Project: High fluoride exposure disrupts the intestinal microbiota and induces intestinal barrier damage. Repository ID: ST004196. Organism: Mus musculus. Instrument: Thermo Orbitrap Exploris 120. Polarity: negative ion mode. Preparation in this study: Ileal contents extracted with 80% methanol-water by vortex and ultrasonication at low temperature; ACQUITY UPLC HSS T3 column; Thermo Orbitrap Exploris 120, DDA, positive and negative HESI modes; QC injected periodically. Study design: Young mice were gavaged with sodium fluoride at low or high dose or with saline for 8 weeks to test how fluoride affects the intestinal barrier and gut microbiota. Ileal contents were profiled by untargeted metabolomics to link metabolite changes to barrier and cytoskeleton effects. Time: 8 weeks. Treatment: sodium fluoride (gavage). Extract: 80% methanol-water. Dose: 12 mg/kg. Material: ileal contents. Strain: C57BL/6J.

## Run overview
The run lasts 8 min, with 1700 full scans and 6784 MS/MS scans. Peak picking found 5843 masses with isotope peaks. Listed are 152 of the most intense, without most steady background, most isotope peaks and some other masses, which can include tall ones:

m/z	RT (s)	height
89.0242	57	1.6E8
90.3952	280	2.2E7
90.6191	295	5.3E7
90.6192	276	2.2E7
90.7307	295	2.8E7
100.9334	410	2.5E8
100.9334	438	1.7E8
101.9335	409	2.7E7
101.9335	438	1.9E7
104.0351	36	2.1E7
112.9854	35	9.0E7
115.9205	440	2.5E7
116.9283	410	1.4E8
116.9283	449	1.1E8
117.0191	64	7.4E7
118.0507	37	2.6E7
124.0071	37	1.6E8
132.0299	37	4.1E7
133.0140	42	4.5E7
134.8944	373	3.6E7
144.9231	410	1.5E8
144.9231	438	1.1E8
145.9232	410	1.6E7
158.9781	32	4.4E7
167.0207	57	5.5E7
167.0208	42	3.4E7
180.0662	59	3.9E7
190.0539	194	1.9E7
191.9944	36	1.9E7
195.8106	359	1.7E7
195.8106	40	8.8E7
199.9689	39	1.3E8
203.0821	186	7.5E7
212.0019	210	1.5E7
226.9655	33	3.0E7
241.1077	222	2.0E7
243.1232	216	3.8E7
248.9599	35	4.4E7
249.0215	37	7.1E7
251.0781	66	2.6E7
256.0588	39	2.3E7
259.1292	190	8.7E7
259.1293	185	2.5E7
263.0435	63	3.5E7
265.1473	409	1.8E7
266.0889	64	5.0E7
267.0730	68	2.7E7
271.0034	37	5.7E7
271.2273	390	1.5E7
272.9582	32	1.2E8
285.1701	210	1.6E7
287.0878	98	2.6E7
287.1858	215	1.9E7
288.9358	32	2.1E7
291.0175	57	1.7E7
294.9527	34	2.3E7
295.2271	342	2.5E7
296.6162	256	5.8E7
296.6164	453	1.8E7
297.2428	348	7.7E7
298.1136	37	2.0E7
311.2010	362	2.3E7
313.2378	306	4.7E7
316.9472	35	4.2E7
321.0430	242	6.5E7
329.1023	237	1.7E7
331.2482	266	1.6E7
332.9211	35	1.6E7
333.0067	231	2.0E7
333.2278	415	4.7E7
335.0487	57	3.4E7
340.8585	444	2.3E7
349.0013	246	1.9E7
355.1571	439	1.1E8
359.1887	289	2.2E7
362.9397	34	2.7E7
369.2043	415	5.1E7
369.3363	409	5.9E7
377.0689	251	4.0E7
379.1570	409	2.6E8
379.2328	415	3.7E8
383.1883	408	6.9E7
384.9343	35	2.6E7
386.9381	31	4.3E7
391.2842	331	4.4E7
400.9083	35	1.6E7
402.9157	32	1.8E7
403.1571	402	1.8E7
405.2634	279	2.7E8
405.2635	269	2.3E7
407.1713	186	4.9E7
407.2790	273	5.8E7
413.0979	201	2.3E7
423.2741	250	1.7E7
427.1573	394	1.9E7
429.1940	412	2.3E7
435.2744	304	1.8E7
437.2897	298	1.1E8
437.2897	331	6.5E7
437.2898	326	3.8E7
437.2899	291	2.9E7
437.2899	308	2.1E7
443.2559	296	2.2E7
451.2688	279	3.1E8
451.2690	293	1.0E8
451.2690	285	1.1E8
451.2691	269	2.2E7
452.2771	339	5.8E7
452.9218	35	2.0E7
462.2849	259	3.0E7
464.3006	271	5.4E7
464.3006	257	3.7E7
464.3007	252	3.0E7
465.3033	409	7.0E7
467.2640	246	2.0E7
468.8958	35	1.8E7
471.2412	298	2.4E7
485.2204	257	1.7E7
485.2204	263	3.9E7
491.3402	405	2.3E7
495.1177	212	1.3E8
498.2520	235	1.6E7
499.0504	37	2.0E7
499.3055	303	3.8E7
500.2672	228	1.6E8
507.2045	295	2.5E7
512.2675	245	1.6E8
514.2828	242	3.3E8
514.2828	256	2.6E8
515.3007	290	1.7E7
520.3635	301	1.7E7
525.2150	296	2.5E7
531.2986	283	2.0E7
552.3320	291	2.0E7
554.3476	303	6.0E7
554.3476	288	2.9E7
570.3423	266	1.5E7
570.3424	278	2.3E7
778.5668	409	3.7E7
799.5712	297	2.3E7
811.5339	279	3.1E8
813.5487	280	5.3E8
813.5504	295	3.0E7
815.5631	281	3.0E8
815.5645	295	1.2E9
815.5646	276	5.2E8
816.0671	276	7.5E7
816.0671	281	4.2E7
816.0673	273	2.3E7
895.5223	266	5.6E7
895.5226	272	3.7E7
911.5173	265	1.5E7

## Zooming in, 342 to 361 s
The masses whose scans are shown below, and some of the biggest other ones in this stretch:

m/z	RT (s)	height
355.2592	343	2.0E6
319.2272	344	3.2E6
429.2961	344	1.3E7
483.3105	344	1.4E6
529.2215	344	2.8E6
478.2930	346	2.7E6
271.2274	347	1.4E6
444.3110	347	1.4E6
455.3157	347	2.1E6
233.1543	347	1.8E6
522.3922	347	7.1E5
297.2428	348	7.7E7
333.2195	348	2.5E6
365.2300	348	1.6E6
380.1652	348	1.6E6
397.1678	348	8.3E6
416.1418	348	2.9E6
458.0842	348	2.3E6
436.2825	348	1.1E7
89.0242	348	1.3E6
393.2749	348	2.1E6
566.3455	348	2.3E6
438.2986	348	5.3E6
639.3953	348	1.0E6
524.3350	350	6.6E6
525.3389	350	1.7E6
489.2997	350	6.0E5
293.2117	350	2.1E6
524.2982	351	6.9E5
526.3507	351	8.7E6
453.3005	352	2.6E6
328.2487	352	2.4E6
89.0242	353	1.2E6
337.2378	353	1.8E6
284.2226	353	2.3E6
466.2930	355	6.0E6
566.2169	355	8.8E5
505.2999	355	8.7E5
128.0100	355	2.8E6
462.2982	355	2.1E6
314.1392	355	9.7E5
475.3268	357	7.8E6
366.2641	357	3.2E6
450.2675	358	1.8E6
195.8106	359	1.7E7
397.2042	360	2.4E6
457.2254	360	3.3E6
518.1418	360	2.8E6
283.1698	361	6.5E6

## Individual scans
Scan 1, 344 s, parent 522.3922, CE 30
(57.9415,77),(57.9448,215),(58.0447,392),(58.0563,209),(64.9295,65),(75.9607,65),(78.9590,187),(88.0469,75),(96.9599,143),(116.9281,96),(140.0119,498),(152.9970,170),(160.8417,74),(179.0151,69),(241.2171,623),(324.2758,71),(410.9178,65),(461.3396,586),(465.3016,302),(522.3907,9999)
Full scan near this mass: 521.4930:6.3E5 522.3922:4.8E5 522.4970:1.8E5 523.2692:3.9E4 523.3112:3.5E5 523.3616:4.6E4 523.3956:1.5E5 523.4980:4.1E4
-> Best ion formula, uncertain: C27H57NO6P-.

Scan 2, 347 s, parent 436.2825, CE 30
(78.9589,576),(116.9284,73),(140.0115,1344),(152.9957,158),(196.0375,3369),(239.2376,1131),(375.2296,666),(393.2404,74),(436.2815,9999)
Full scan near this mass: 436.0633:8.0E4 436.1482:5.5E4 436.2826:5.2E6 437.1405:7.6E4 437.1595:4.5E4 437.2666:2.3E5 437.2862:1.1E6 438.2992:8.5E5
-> Ion formula C21H43NO6P-; adduct and structure open. Class: Glycerophospholipids.
Assigned peaks:
  436.2815: C21H43NO6P- (precursor)
  375.2296: C19H36O5P- loss of C2H7NO
  239.2376: C16H31O- loss of C5H12NO5P
  196.0375: C5H11NO5P-
  152.9957: C3H6O5P-
  140.0115: C2H7NO4P-
  78.9589: O3P-

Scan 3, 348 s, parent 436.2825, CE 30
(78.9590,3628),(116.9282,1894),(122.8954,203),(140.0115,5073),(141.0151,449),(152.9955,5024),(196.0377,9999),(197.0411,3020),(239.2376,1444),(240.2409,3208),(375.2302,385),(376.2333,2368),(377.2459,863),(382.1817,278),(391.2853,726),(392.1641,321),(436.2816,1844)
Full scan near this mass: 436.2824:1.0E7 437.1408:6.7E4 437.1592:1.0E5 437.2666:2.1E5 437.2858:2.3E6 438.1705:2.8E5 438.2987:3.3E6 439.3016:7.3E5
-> Ion formula C21H43NO6P-; adduct and structure open. Class: Glycerophospholipids.
Assigned peaks:
  436.2816: C21H43NO6P- (precursor)
  377.2459: C19H38O5P- loss of C2H5NO
  239.2376: C16H31O- loss of C5H12NO5P
  196.0377: C5H11NO5P-
  152.9955: C3H6O5P-
  140.0115: C2H7NO4P-
  78.9590: O3P-

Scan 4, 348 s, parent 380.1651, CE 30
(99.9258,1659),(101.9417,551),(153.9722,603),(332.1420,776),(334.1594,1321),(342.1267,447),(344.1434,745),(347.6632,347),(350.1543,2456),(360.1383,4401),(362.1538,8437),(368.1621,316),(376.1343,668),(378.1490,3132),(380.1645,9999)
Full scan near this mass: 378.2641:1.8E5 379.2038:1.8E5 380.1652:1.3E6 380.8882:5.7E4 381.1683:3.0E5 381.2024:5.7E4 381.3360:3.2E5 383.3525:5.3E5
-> Formula only (level 4): ion C26H22NO2-; adduct uncertain.
Assigned peaks:
  380.1645: C26H22NO2- (precursor)
  362.1538: C26H20NO- loss of H2O
  350.1543: C25H20NO- loss of CH2O
  344.1434: C26H18N- loss of 2 H2O
  334.1594: C25H20N- loss of CH2O2

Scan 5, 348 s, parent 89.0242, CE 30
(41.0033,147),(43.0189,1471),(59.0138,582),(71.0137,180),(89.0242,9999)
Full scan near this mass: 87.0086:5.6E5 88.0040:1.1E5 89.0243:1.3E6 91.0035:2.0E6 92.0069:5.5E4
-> Ion formula C3H5O3-; adduct and structure open.
Assigned peaks:
  89.0242: C3H5O3- (precursor)
  71.0137: C3H3O2- loss of H2O
  59.0138: C2H3O2- loss of CH2O
  43.0189: C2H3O- loss of CH2O2
  41.0033: C2HO- loss of CH4O2

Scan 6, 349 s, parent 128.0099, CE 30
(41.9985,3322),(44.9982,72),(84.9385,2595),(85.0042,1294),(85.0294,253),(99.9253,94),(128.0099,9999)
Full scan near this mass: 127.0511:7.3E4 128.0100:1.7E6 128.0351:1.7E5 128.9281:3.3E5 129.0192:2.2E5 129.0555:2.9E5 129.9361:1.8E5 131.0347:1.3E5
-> Ion formula C3H2N3O3-; adduct and structure open.
Assigned peaks:
  128.0099: C3H2N3O3- (precursor)
  85.0042: C2HN2O2- loss of HNCO
  41.9985: CNO- loss of C2H2N2O2

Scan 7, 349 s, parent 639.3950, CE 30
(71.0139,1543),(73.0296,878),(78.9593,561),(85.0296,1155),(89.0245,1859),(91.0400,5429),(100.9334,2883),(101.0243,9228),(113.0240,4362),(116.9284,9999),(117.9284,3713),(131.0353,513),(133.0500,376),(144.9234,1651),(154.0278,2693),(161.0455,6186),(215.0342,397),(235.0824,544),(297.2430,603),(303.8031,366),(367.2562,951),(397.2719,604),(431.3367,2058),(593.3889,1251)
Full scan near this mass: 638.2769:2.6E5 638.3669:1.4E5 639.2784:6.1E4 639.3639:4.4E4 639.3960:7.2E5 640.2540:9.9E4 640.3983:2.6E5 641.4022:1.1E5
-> Ion formula C31H59O13-; adduct and structure open.
Assigned peaks:
  593.3889: C30H57O11- loss of CH2O2
  431.3367: C24H47O6-
  297.2430: C18H33O3-
  235.0824: C9H15O7-
  161.0455: C6H9O5-
  154.0278: C7H6O4-•
  131.0353: C5H7O4-
  113.0240: C5H5O3-
  101.0243: C4H5O3-
  91.0400: C3H7O3-
  89.0245: C3H5O3-
  85.0296: C4H5O2-
  73.0296: C3H5O2-
  71.0139: C3H3O2-

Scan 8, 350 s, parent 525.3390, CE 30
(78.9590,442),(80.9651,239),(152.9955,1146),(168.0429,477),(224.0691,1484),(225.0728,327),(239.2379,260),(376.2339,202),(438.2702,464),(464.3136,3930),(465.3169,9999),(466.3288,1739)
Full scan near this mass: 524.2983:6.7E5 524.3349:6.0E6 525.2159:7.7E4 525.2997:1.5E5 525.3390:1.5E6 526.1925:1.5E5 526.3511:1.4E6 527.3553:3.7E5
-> Ion formula C25H51NO8P-; adduct and structure open. The selected precursor is its M+1 isotope peak.

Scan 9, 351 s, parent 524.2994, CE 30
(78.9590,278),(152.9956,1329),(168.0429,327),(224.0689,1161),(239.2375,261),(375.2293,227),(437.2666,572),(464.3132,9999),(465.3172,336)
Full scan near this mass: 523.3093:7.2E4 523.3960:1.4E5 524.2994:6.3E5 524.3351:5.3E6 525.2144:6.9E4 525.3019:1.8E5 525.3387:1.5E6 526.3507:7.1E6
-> Ion formula C24H47NO9P-; adduct and structure open. Class: Glycerophospholipids.
Assigned peaks:
  437.2666: C21H42O7P- loss of C3H5NO2
  224.0689: C7H15NO5P-
  152.9956: C3H6O5P-

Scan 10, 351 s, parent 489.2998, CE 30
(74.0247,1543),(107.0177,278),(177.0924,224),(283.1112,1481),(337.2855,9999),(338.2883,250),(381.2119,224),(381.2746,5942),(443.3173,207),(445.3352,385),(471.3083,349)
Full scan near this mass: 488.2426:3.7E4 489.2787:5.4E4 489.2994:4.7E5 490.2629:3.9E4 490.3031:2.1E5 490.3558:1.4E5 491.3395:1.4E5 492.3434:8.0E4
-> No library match. Candidate ion formulas, none certain: C24H45N2O6S- 0.11.

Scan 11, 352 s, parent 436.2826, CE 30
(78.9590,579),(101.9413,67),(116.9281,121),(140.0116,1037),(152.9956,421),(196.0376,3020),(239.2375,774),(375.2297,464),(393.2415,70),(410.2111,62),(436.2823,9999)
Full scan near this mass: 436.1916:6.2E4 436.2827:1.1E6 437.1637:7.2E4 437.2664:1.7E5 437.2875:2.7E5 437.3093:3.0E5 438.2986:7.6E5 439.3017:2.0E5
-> Ion formula C21H43NO6P-; adduct and structure open. Class: Glycerophospholipids.
Assigned peaks:
  436.2823: C21H43NO6P- (precursor)
  375.2297: C19H36O5P- loss of C2H7NO
  239.2375: C16H31O- loss of C5H12NO5P
  196.0376: C5H11NO5P-
  152.9956: C3H6O5P-
  140.0116: C2H7NO4P-
  78.9590: O3P-

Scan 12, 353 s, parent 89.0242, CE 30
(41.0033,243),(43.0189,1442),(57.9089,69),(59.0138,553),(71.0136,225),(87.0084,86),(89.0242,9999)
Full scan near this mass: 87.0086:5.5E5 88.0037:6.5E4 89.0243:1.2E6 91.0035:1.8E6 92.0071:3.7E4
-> Ion formula C3H5O3-; adduct and structure open. May be an in-source fragment.
Assigned peaks:
  89.0242: C3H5O3- (precursor)
  71.0136: C3H3O2- loss of H2O
  59.0138: C2H3O2- loss of CH2O
  43.0189: C2H3O- loss of CH2O2
  41.0033: C2HO- loss of CH4O2

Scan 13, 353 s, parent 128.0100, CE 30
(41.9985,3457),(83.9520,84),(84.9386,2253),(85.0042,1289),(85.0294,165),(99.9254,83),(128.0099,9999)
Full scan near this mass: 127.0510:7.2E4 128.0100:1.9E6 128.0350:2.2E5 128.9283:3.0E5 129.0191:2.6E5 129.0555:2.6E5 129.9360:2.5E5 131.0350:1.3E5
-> Ion formula C3H2N3O3-; adduct and structure open.
Assigned peaks:
  128.0099: C3H2N3O3- (precursor)
  85.0042: C2HN2O2- loss of HNCO
  41.9985: CNO- loss of C2H2N2O2

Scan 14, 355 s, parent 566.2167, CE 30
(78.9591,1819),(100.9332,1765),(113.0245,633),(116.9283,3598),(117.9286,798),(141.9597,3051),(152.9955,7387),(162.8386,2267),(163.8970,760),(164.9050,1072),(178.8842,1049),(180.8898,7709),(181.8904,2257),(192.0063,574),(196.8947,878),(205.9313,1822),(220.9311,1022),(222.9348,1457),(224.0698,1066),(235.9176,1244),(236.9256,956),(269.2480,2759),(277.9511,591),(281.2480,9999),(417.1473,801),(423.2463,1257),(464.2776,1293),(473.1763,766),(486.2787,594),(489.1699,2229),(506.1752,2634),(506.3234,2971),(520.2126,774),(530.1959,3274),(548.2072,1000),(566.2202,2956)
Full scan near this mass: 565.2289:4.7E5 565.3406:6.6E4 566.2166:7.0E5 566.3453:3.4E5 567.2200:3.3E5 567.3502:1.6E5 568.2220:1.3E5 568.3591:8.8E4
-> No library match. Formula: undetermined. Neutral losses: H2O to 548.2072, 2 H2O to 530.1959.

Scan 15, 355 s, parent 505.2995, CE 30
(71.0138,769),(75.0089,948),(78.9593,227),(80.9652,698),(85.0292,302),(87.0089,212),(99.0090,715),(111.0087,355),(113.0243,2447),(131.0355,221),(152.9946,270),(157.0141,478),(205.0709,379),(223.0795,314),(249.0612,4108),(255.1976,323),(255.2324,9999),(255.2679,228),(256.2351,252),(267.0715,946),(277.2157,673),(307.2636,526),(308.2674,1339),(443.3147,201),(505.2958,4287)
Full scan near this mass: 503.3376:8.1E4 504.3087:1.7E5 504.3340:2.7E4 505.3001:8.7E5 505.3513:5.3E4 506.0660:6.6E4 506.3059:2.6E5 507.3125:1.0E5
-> Ion formula C25H45O10-; adduct and structure open.
Assigned peaks:
  505.2958: C25H45O10- (precursor)
  307.2636: C20H35O2- loss of C5H10O8
  267.0715: C9H15O9-
  255.2324: C16H31O2-
  249.0612: C9H13O8-
  157.0141: C6H5O5-
  113.0243: C5H5O3-
  99.0090: C4H3O3-
  75.0089: C2H3O3-
  71.0138: C3H3O2-

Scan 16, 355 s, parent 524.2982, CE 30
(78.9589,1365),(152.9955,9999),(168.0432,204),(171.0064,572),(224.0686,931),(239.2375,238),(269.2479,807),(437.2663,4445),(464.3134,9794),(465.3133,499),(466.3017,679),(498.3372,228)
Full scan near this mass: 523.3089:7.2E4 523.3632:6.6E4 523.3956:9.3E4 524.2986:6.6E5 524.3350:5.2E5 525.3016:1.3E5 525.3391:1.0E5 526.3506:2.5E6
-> Ion formula C24H47NO9P-; adduct and structure open. Class: Glycerophospholipids.
Assigned peaks:
  437.2663: C21H42O7P- loss of C3H5NO2
  269.2479: C17H33O2-
  224.0686: C7H15NO5P-
  171.0064: C3H8O6P-
  152.9955: C3H6O5P-
  78.9589: O3P-

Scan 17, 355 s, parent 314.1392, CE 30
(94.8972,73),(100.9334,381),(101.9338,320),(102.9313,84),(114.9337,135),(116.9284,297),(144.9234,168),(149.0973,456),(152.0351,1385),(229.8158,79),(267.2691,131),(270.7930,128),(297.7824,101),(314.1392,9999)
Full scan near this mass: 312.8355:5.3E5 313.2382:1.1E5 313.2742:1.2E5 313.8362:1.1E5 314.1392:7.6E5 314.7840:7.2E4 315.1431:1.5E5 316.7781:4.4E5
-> Likely formula C18H21NO4 ([M-H]-, ion C18H20NO4-).
Assigned peaks:
  314.1392: C18H20NO4- (precursor)
  152.0351: C7H6NO3- loss of C11H14O
  149.0973: C10H13O- loss of C8H7NO3
Chance of each structure for C18H21NO4 [M-H]-:
  0.12 Cc1cc([N+](=O)[O-])cc(Cc2cc(C(C)(C)C)ccc2O)c1O (in silico)
  0.88 none of these

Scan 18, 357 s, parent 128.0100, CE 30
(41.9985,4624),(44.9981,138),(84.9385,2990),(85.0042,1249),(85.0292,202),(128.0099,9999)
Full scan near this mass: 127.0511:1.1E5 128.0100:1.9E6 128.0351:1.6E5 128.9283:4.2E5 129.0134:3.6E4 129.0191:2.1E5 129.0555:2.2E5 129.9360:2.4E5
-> Ion formula C3H2N3O3-; adduct and structure open.
Assigned peaks:
  128.0099: C3H2N3O3- (precursor)
  85.0042: C2HN2O2- loss of HNCO
  41.9985: CNO- loss of C2H2N2O2

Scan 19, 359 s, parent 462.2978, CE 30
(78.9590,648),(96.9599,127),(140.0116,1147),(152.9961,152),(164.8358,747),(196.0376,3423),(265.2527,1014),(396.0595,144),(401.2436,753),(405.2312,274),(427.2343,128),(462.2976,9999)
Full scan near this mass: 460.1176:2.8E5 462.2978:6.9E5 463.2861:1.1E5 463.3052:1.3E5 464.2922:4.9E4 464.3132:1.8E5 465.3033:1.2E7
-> Ion formula C23H45NO6P-; adduct and structure open. Class: Glycerophospholipids.
Assigned peaks:
  462.2976: C23H45NO6P- (precursor)
  265.2527: C18H33O- loss of C5H12NO5P
  196.0376: C5H11NO5P-
  152.9961: C3H6O5P-
  140.0116: C2H7NO4P-
  78.9590: O3P-

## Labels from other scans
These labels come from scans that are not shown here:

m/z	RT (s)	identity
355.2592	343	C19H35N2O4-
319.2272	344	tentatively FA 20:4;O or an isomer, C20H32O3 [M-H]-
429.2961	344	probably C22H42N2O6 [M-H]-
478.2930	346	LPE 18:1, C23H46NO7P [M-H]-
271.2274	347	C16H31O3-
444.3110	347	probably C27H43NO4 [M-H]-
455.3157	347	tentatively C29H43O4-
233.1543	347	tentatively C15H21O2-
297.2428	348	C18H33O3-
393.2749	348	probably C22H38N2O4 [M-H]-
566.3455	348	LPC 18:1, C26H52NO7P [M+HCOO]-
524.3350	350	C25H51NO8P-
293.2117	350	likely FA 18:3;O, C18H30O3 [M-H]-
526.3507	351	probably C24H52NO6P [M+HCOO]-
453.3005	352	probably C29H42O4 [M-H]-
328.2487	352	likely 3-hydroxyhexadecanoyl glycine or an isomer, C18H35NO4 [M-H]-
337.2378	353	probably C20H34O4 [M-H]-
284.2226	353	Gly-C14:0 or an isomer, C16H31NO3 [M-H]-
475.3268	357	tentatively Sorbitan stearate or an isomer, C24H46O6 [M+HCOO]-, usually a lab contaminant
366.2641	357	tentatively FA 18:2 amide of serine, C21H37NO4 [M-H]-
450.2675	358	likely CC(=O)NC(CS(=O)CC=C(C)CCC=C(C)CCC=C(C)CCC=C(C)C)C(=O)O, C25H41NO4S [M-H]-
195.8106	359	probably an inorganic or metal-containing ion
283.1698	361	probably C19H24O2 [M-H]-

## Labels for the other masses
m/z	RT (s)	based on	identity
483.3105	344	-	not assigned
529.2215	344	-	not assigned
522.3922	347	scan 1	tentatively C27H57NO6P-
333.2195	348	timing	probably [M+Cl]- of the molecule that gives 297.2428 (C18H34O3)
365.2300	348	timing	probably [M-H+HCOONa]- of the molecule that gives 297.2428 (C18H34O3)
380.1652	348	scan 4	C26H22NO2-
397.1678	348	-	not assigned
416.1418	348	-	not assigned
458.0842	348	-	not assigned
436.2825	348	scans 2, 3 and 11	C21H43NO6P-
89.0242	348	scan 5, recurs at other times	C3H5O3- (perhaps background, or a peak's tail)
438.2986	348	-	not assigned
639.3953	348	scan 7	C31H59O13-
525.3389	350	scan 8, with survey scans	probably an isotope peak of 524.3350
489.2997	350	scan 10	not assigned
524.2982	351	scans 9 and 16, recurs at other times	C24H47NO9P- (perhaps background, or a peak's tail)
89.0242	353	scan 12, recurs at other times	C3H5O3- (perhaps background, or a peak's tail)
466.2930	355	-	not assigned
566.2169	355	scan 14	not assigned
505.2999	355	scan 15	C25H45O10-
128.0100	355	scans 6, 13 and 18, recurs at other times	C3H2N3O3- (perhaps background, or a peak's tail)
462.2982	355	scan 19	C23H45NO6P-
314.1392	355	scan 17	probably C18H21NO4 [M-H]-
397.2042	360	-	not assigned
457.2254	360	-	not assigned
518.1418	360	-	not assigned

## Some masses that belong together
- At 348 s, 3 masses probably come from one molecule, C18H34O3: 297.2428 [M-H]-, 333.2195 [M+Cl]- and 365.2300 [M-H+HCOONa]-.